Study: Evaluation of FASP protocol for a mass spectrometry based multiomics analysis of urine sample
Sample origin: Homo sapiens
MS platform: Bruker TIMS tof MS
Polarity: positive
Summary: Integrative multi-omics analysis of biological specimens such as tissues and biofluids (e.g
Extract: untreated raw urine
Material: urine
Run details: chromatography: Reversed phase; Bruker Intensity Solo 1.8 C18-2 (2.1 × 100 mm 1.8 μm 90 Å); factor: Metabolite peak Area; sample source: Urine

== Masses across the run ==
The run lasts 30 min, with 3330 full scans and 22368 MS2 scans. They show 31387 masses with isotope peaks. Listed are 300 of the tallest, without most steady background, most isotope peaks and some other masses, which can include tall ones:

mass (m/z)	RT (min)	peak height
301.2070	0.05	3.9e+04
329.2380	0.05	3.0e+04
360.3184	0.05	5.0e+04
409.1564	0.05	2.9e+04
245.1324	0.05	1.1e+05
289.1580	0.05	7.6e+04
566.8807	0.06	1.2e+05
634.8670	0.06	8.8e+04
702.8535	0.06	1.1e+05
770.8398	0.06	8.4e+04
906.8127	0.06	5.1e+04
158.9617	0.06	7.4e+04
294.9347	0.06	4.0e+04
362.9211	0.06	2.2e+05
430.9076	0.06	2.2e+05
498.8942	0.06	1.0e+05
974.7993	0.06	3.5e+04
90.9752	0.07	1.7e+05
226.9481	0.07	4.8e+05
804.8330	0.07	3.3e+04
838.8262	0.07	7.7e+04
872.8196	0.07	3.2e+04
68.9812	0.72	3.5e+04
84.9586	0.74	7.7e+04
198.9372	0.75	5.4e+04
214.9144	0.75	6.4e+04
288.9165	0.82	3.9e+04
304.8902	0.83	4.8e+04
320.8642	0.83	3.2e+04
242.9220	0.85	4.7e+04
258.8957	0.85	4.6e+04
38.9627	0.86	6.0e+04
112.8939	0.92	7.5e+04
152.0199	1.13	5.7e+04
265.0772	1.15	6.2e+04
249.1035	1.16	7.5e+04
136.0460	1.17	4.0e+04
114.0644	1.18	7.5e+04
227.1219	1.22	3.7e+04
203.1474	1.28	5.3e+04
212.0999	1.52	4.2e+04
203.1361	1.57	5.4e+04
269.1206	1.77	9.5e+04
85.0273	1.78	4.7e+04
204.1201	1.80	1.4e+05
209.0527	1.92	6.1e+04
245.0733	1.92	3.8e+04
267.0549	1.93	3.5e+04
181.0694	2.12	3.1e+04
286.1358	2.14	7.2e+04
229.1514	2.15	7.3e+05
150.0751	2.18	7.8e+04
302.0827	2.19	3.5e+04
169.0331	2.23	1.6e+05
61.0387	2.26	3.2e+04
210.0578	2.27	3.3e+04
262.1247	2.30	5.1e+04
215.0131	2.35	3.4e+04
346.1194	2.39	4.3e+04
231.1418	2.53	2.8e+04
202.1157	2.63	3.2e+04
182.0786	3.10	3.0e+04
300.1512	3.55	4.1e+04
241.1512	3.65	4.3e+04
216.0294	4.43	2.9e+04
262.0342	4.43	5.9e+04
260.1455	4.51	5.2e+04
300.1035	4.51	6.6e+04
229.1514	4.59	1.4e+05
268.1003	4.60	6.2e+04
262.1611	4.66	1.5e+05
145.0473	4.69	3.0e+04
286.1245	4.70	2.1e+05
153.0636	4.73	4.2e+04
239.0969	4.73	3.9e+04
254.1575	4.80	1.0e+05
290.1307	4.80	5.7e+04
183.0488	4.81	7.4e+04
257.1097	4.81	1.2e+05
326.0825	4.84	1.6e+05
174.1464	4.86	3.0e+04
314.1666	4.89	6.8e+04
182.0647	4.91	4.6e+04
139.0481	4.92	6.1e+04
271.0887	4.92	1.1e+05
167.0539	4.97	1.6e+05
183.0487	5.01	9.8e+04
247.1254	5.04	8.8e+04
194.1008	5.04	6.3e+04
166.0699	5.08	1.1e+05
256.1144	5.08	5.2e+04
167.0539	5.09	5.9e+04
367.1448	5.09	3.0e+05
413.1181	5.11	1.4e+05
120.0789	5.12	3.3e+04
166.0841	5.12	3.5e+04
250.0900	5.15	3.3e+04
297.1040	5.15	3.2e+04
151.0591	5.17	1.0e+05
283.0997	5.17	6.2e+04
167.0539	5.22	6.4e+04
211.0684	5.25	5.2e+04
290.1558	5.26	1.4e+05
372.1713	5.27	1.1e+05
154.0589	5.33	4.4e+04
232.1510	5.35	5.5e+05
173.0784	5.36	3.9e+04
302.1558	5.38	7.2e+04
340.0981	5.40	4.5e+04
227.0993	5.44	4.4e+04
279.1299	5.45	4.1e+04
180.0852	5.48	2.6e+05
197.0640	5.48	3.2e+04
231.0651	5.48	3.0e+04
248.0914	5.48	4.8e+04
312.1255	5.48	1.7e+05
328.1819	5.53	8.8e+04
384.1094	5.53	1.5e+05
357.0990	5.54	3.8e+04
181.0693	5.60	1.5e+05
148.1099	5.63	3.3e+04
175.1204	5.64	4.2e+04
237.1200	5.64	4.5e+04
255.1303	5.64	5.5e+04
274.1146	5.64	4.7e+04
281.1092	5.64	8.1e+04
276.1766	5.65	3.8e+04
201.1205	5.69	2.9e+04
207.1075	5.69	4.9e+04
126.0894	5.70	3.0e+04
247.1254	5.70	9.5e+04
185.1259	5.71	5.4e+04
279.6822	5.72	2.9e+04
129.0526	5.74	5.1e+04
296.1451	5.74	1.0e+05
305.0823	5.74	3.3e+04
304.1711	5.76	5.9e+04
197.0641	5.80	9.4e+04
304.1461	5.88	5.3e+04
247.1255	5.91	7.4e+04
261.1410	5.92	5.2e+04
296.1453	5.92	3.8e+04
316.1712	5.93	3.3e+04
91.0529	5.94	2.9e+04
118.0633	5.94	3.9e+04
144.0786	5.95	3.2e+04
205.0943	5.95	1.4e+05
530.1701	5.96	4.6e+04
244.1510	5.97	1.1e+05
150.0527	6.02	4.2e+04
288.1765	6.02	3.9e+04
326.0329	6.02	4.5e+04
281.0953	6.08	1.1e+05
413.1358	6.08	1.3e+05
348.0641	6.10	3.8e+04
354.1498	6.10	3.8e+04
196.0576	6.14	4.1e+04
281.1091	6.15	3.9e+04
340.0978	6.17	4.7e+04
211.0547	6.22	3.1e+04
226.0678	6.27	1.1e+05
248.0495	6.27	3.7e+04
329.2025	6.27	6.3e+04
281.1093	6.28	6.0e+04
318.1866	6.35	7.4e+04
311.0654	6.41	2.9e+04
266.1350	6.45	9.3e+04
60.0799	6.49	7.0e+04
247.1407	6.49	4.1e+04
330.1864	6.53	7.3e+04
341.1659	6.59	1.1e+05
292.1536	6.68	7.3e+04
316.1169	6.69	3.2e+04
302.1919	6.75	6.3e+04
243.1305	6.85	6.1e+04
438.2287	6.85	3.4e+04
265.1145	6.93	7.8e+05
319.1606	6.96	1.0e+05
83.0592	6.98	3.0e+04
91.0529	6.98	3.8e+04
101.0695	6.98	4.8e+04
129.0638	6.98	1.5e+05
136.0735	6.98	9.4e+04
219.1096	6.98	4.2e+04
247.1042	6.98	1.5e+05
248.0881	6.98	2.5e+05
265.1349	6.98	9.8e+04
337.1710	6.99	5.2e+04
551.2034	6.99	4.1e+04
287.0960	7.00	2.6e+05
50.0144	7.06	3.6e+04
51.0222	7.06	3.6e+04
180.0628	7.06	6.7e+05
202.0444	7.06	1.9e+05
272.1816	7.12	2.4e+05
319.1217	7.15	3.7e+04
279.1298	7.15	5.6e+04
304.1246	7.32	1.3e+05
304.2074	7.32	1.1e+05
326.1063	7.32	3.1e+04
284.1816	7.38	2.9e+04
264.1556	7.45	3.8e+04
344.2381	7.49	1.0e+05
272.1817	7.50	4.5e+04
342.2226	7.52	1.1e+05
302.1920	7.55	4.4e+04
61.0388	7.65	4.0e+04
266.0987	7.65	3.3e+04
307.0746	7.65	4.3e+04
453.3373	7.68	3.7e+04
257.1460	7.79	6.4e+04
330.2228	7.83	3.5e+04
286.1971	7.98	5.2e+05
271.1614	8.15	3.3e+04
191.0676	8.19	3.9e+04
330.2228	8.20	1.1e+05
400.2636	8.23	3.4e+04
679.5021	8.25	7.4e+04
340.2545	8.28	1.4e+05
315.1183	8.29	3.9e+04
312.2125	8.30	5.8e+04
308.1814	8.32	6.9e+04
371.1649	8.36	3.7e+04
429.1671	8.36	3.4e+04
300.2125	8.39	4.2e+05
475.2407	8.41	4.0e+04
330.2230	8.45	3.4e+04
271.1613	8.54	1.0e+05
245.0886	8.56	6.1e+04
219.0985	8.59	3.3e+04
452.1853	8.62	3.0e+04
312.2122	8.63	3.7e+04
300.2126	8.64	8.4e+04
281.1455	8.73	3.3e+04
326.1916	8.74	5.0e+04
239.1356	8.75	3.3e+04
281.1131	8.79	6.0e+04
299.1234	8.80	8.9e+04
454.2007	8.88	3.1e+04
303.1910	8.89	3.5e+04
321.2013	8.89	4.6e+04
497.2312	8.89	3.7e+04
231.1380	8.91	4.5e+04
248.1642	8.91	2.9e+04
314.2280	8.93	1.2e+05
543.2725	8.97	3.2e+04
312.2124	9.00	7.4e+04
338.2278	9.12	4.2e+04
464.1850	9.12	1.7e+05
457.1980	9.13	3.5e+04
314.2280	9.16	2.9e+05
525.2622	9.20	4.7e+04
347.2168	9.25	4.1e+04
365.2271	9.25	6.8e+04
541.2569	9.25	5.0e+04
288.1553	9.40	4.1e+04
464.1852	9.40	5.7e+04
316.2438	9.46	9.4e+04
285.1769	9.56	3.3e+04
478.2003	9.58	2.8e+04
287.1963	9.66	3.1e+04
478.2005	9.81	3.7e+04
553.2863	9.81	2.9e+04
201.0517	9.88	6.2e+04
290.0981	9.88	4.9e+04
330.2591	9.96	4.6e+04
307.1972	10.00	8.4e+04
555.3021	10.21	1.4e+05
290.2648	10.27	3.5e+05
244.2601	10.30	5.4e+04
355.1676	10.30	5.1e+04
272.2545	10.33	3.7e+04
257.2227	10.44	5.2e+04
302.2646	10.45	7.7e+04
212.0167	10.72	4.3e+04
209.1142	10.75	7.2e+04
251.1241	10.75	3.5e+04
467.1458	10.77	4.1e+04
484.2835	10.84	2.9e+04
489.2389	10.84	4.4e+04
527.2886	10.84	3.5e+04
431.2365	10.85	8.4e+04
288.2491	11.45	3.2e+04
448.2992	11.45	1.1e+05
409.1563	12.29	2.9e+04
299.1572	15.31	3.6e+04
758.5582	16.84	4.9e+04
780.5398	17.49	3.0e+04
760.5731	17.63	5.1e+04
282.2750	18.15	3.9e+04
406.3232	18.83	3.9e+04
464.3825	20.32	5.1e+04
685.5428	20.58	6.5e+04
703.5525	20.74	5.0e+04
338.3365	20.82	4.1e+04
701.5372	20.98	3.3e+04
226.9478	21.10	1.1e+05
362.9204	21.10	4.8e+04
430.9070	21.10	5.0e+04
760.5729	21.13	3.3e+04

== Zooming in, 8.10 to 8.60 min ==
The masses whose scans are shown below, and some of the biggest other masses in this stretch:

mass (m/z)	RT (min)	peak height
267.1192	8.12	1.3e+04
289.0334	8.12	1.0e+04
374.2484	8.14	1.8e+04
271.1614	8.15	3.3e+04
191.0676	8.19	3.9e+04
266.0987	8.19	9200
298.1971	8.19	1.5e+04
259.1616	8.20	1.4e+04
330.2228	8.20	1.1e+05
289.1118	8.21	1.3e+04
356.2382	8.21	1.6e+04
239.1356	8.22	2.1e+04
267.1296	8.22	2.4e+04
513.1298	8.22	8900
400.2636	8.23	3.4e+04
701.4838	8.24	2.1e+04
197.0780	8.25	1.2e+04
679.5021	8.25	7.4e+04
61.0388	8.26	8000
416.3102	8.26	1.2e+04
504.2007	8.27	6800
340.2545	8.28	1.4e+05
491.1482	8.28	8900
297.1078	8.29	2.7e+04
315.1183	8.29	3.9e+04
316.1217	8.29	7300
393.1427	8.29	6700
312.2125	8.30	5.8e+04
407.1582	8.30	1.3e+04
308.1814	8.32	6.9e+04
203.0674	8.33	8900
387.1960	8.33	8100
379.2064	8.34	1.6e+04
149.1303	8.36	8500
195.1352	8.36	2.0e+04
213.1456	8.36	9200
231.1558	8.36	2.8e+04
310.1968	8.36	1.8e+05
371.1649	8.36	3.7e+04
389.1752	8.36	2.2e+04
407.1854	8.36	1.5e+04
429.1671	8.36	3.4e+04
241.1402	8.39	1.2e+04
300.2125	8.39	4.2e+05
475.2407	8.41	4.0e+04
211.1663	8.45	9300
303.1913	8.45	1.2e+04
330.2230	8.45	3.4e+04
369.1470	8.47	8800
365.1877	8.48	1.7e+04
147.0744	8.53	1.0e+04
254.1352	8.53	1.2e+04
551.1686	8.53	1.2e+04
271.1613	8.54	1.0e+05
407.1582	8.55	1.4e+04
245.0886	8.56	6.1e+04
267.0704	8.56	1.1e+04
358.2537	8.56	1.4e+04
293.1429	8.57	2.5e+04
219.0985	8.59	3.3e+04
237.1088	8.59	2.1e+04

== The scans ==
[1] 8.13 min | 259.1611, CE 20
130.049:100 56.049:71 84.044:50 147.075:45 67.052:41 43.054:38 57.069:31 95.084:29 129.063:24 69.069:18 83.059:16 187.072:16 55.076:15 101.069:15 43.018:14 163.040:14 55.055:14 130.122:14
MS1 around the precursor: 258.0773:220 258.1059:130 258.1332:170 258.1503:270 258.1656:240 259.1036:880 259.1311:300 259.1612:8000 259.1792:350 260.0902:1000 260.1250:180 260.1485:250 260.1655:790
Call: C12H23N2O4+; most likely C12H22N2O4 as [M+H]+. No structure assigned. Likely class: Carboxylic acids and derivatives.
Ranked candidates for C12H22N2O4 [M+H]+:
  Gln-C7:0, CCCCCCC(=O)NC(CCC(N)=O)C(=O)O, p=7%
  4-methylhexanoylglutamine, CCC(C)CCC(=O)NC(CCC(N)=O)C(=O)O, p=3%
  none of these, p=90%

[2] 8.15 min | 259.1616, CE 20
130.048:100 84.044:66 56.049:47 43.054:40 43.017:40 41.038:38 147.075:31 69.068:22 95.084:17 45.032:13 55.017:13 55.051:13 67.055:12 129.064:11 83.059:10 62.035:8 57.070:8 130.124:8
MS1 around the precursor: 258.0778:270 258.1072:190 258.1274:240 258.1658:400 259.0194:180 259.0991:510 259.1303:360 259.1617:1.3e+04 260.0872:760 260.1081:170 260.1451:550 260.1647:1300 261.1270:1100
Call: C12H23N2O4+; most likely C12H22N2O4 as [M+H]+. No structure assigned. Likely class: Carboxylic acids and derivatives.
Ranked candidates for C12H22N2O4 [M+H]+:
  Gln-C7:0, CCCCCCC(=O)NC(CCC(N)=O)C(=O)O, p=7%
  4-methylhexanoylglutamine, CCC(C)CCC(=O)NC(CCC(N)=O)C(=O)O, p=3%
  none of these, p=90%

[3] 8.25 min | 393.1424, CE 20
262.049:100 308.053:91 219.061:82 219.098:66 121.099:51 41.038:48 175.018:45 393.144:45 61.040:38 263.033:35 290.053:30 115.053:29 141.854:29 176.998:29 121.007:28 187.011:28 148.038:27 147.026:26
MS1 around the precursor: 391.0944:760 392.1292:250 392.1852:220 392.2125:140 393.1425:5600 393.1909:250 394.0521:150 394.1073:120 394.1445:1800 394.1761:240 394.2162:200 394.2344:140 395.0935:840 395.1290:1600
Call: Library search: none. No formula scored well. Small ions: 41.038 C3H5+.

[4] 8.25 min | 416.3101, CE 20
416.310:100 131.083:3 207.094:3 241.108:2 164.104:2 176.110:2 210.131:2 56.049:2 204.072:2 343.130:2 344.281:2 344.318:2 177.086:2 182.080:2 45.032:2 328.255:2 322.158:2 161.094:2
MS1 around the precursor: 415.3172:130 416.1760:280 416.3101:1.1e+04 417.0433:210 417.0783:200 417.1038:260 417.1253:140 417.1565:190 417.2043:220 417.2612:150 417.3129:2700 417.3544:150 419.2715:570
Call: Tentative composition C26H42NO3+. This scan alone may not settle the call.

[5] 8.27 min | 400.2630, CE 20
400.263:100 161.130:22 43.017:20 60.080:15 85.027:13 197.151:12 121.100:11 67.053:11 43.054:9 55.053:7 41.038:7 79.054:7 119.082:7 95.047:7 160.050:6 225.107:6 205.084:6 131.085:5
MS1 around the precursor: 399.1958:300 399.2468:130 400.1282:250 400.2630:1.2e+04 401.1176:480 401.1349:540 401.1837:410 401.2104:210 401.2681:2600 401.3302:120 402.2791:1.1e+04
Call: Tentative composition C21H38NO6+. This scan alone may not settle the call.

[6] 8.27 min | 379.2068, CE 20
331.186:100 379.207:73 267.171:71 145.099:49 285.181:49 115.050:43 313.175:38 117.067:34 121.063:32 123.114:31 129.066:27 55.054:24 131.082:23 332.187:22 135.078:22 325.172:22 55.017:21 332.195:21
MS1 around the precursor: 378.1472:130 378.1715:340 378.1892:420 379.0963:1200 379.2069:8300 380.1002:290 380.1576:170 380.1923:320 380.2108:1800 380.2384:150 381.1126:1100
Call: Tentative composition C21H31O6+. This scan alone may not settle the call.
Ranked candidates for C21H30O6 [M+H]+:
  6-beta-Hydroxycortisol, CC12CCC(=O)C=C1C(O)CC1C2C(O)CC2(C)C1CCC2(O)C(=O)CO, p=17%
  18-hydroxycortisol, CC12CCC(=O)C=C1CCC1C2C(O)CC2(CO)C1CCC2(O)C(=O)CO, p=3%
  none of these, p=80%

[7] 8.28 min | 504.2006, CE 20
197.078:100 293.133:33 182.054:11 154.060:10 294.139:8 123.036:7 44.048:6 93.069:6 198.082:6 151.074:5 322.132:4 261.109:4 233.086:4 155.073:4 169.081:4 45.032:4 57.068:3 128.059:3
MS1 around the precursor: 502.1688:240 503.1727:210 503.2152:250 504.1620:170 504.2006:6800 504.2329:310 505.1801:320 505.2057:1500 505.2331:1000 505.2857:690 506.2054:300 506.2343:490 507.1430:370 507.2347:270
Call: C22H34NO12+; most likely C22H30O12 as [M+NH4]+. No structure assigned. This scan alone may not settle the call.

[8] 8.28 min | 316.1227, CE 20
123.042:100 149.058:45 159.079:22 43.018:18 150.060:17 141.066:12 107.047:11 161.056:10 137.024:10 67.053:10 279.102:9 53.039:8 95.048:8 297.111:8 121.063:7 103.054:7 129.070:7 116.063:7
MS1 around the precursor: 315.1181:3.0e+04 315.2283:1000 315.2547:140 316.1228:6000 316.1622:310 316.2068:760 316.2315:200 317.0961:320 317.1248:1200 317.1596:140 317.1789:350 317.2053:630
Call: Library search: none. No formula scored well. Small ions: 43.018 C2H3O+.

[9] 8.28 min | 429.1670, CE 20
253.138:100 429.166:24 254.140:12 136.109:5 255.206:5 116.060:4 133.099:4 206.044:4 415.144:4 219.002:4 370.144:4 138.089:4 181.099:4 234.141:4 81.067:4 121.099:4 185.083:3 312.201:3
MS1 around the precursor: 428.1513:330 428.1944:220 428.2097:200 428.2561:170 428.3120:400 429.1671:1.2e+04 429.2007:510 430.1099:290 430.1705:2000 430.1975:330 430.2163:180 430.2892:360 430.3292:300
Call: Composition C18H30NaO10+; not identified further. This scan alone may not settle the call.

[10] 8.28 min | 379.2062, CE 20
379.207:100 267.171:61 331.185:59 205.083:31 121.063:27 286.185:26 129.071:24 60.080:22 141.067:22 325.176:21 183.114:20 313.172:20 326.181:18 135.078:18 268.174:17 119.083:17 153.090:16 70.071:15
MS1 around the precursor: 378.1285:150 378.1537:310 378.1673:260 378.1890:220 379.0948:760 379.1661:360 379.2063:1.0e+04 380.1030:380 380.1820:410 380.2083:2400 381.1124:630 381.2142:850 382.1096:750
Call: Tentative composition C21H31O6+. This scan alone may not settle the call.
Ranked candidates for C21H30O6 [M+H]+:
  18-hydroxycortisol, CC12CCC(=O)C=C1CCC1C2C(O)CC2(CO)C1CCC2(O)C(=O)CO, p=13%
  CC12CCC(=O)C=C1CCC1C2C(O)CC23COC(O)(CO)C2(O)CCC13, p=9%
  CC12CCC(=O)C=C1CCC1C2C(O)CC2(C)C1CCC2(O)C(=O)C(O)O, p=5%
  none of these, p=73%

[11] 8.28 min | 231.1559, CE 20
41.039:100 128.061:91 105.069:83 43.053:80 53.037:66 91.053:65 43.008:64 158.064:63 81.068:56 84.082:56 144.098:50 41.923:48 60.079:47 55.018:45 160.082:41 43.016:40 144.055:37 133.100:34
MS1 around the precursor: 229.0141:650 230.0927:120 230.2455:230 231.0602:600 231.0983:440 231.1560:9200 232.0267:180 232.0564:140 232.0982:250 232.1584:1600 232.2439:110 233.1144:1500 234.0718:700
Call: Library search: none. No formula scored well. Small ions: 60.079 C3H10N+, 43.053 C3H7+, 43.016 C2H3O+.

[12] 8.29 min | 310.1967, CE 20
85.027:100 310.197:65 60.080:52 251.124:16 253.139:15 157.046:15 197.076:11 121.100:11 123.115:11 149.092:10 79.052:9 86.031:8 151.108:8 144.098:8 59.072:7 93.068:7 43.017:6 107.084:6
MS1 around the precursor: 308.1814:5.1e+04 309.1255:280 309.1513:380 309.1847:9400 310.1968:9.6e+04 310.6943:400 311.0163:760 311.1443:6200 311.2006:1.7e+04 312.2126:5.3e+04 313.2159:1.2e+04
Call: A weak lead: CAR 10:3, C17H27NO4, [M+H]+.

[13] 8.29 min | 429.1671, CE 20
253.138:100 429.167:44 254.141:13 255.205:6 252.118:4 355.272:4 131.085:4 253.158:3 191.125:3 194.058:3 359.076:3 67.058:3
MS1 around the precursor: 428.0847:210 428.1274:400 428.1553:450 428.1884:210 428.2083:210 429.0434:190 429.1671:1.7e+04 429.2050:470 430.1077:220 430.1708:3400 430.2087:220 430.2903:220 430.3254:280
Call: Composition C18H30NaO10+; not identified further. This scan alone may not settle the call.

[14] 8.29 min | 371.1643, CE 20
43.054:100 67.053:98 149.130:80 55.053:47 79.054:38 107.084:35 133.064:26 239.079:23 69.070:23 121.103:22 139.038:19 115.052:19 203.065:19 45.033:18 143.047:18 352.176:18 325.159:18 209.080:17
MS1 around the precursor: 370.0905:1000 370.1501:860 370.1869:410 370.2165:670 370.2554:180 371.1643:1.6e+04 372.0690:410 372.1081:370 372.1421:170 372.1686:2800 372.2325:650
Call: Tentative composition C18H27O8+. This scan alone may not settle the call.

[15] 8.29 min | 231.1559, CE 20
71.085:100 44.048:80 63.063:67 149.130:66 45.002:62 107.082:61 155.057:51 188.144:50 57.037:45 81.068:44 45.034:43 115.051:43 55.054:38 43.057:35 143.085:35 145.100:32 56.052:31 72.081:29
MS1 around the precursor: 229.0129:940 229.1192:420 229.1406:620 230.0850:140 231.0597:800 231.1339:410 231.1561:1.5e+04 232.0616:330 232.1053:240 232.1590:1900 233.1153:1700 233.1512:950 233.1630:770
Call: Tentative composition C12H23O4+. This scan alone may not settle the call. Some main peaks are unassigned, so the spectrum may be mixed.

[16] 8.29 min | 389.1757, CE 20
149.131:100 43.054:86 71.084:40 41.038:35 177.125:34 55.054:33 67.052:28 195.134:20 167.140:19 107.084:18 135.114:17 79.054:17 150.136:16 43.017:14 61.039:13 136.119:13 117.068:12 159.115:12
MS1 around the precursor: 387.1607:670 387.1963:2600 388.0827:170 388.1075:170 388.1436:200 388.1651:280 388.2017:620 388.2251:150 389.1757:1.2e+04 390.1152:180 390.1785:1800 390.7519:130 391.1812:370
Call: Tentative composition C18H29O9+. This ion alone may not settle the call.

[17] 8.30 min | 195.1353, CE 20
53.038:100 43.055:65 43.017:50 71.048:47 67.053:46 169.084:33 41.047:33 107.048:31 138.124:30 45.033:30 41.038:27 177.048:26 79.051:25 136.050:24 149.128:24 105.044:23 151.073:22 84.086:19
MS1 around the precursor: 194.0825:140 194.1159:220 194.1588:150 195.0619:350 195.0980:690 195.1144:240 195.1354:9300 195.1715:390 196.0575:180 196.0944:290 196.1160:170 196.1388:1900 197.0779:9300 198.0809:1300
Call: Tentative composition C12H19O2+.

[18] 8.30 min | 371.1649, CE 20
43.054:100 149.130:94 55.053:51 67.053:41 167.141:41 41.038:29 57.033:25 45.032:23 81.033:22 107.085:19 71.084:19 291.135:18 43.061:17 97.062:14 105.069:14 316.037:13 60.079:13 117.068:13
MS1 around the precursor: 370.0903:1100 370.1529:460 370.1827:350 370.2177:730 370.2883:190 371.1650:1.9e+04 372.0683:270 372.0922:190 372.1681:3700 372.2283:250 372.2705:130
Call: Tentative composition C18H27O8+. This scan alone may not settle the call.

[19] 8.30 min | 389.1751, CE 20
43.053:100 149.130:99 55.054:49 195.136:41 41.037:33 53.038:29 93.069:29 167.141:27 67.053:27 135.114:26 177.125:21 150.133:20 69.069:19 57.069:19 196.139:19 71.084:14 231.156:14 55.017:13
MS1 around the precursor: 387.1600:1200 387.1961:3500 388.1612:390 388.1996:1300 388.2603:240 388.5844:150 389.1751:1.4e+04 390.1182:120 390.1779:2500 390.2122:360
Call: Tentative composition C18H29O9+. This ion alone may not settle the call.

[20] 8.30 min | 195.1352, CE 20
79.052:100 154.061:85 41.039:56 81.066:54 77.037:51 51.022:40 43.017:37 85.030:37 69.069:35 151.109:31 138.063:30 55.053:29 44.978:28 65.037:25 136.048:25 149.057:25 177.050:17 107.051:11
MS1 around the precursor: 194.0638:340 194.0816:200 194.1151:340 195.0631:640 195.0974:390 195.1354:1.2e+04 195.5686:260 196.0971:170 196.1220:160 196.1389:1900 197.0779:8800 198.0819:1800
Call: Elutes with scan 19, which has this ion among its fragments, so it may be a piece formed before the scan. Without that clue: Composition C12H19O2+; not identified further. This scan alone may not settle the call.

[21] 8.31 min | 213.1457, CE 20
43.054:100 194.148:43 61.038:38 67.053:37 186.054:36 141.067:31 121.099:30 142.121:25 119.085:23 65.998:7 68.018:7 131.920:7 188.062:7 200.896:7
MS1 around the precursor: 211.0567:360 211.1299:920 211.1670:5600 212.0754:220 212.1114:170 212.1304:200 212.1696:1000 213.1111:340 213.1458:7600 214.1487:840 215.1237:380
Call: Composition C12H21O3+; not identified further. This scan alone may not settle the call.
Ranked candidates for C12H22O4 [M+H-H2O]+:
  2-[5-(3-hydroxypentan-2-yl)oxolan-2-yl]propanoic acid, CCC(O)C(C)C1CCC(C(C)C(=O)O)O1, p=13%
  none of these, p=87%

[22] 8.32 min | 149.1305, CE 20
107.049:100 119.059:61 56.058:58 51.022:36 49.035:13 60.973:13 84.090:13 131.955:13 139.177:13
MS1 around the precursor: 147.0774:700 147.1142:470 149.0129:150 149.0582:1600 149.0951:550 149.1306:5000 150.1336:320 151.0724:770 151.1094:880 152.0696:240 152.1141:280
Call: Comes out with scan 14, which has this ion among its fragments, so it may be a piece broken off in the ion source. Without that clue: Tentative composition C11H17+. This scan alone may not settle the call. Some main peaks are unassigned, so the spectrum may be mixed.

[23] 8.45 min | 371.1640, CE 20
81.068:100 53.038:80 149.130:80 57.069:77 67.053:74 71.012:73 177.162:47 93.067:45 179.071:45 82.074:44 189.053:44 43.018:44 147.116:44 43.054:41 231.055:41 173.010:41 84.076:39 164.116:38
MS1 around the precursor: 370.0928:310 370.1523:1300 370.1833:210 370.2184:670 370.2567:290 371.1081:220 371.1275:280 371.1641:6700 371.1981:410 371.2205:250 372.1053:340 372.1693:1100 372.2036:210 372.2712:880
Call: Tentative composition C18H27O8+. This ion alone may not settle the call.

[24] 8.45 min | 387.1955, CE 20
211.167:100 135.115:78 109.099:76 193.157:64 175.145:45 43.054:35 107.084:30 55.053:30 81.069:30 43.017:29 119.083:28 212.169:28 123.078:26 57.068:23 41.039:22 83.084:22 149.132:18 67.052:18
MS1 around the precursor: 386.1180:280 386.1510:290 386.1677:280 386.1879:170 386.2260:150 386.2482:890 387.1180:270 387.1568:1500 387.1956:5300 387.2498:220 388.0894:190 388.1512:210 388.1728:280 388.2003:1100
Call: C19H31O8+; most likely C19H30O8 as [M+H]+. No structure assigned. This scan alone may not settle the call.

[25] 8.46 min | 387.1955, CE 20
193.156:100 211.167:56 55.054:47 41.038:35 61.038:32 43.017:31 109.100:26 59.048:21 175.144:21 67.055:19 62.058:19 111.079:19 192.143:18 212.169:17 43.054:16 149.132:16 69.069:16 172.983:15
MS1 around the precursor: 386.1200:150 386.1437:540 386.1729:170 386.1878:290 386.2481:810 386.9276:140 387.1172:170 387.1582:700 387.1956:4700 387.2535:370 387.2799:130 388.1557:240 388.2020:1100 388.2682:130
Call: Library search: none. No formula scored well. Mass differences fit C6H8O6 to 211.167. Small ions: 67.055 C5H7+, 59.048 C3H7O+, 55.054 C4H7+, 43.017 C2H3O+, 41.038 C3H5+.

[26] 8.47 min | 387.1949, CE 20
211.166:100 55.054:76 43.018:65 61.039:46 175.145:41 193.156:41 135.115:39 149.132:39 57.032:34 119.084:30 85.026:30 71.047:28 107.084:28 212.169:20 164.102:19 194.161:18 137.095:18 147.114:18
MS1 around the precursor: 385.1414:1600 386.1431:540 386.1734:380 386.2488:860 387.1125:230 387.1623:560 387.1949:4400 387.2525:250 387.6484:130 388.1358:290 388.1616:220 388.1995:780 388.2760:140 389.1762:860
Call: Composition C19H31O8+; not identified further. This scan alone may not settle the call.

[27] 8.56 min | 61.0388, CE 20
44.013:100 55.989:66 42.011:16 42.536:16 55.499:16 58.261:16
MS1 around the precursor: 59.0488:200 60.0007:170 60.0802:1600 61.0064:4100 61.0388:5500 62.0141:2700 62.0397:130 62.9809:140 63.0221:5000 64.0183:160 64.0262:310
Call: Tentative composition CH5N2O+.

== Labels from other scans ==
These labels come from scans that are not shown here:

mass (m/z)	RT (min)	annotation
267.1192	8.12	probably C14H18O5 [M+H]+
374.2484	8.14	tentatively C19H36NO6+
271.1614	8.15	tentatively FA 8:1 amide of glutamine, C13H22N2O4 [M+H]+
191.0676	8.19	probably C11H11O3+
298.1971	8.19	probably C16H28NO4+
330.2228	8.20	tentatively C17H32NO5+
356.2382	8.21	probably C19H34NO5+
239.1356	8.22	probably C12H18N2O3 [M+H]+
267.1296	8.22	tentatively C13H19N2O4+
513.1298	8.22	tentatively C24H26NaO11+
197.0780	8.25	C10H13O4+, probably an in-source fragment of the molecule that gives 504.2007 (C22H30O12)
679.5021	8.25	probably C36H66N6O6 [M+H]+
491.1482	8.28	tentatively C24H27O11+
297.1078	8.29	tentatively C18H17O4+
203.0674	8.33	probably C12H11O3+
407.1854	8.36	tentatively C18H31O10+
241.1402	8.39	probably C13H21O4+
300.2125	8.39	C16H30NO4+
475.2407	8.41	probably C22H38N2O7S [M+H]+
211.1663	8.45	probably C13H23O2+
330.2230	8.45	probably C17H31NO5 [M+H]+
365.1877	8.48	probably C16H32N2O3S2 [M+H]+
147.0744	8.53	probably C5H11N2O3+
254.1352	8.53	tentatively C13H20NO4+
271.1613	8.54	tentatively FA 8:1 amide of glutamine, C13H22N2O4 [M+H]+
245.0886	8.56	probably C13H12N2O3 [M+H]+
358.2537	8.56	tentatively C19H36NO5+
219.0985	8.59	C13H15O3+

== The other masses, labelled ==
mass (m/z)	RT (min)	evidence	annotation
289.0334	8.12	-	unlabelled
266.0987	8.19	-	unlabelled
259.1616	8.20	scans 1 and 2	probably C12H22N2O4 [M+H]+
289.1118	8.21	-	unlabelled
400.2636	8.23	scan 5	tentatively C21H38NO6+
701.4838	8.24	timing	probably [M+Na]+ of the molecule that gives 679.5021 (C36H66N6O6)
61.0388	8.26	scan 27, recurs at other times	tentatively CH5N2O+ (perhaps background, or a peak's tail)
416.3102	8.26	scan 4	tentatively C26H42NO3+
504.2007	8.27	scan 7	probably C22H30O12 [M+NH4]+
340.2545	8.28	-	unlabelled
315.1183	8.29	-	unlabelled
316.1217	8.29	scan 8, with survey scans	probably an isotope peak of 315.1183
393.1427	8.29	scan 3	unlabelled
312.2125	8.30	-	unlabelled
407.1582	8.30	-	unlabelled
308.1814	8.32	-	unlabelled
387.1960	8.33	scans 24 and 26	probably C19H30O8 [M+H]+
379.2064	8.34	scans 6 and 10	tentatively C21H31O6+
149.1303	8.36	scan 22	tentatively C11H17+ (the spectrum may be mixed)
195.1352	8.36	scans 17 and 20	tentatively C12H19O2+
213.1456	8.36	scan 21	probably C12H21O3+
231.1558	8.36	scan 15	tentatively C12H23O4+ (the spectrum may be mixed)
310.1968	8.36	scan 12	tentatively CAR 10:3, C17H27NO4 [M+H]+
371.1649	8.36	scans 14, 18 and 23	tentatively C18H27O8+
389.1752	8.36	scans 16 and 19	tentatively C18H29O9+
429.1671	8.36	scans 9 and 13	probably C18H30NaO10+
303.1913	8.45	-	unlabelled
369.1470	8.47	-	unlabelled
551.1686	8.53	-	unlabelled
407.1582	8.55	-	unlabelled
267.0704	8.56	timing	probably [M+Na]+ of the molecule that gives 245.0886 (C13H12N2O3)
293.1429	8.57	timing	probably [M+Na]+ of the molecule that gives 271.1613 (tentatively FA 8:1 amide of glutamine)
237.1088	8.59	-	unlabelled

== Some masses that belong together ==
- At 8.25 min, 2 masses probably come from one molecule, C36H66N6O6: 679.5021 [M+H]+ and 701.4838 [M+Na]+.
- At 8.27 min, 2 masses probably come from one molecule, C22H30O12: 504.2007 [M+NH4]+ and 197.0780 fragment.
- At 8.54 min, 2 masses probably come from one molecule, tentatively FA 8:1 amide of glutamine (C13H22N2O4): 271.1613 [M+H]+ and 293.1429 [M+Na]+.
- At 8.56 min, 2 masses probably come from one molecule, C13H12N2O3: 245.0886 [M+H]+ and 267.0704 [M+Na]+.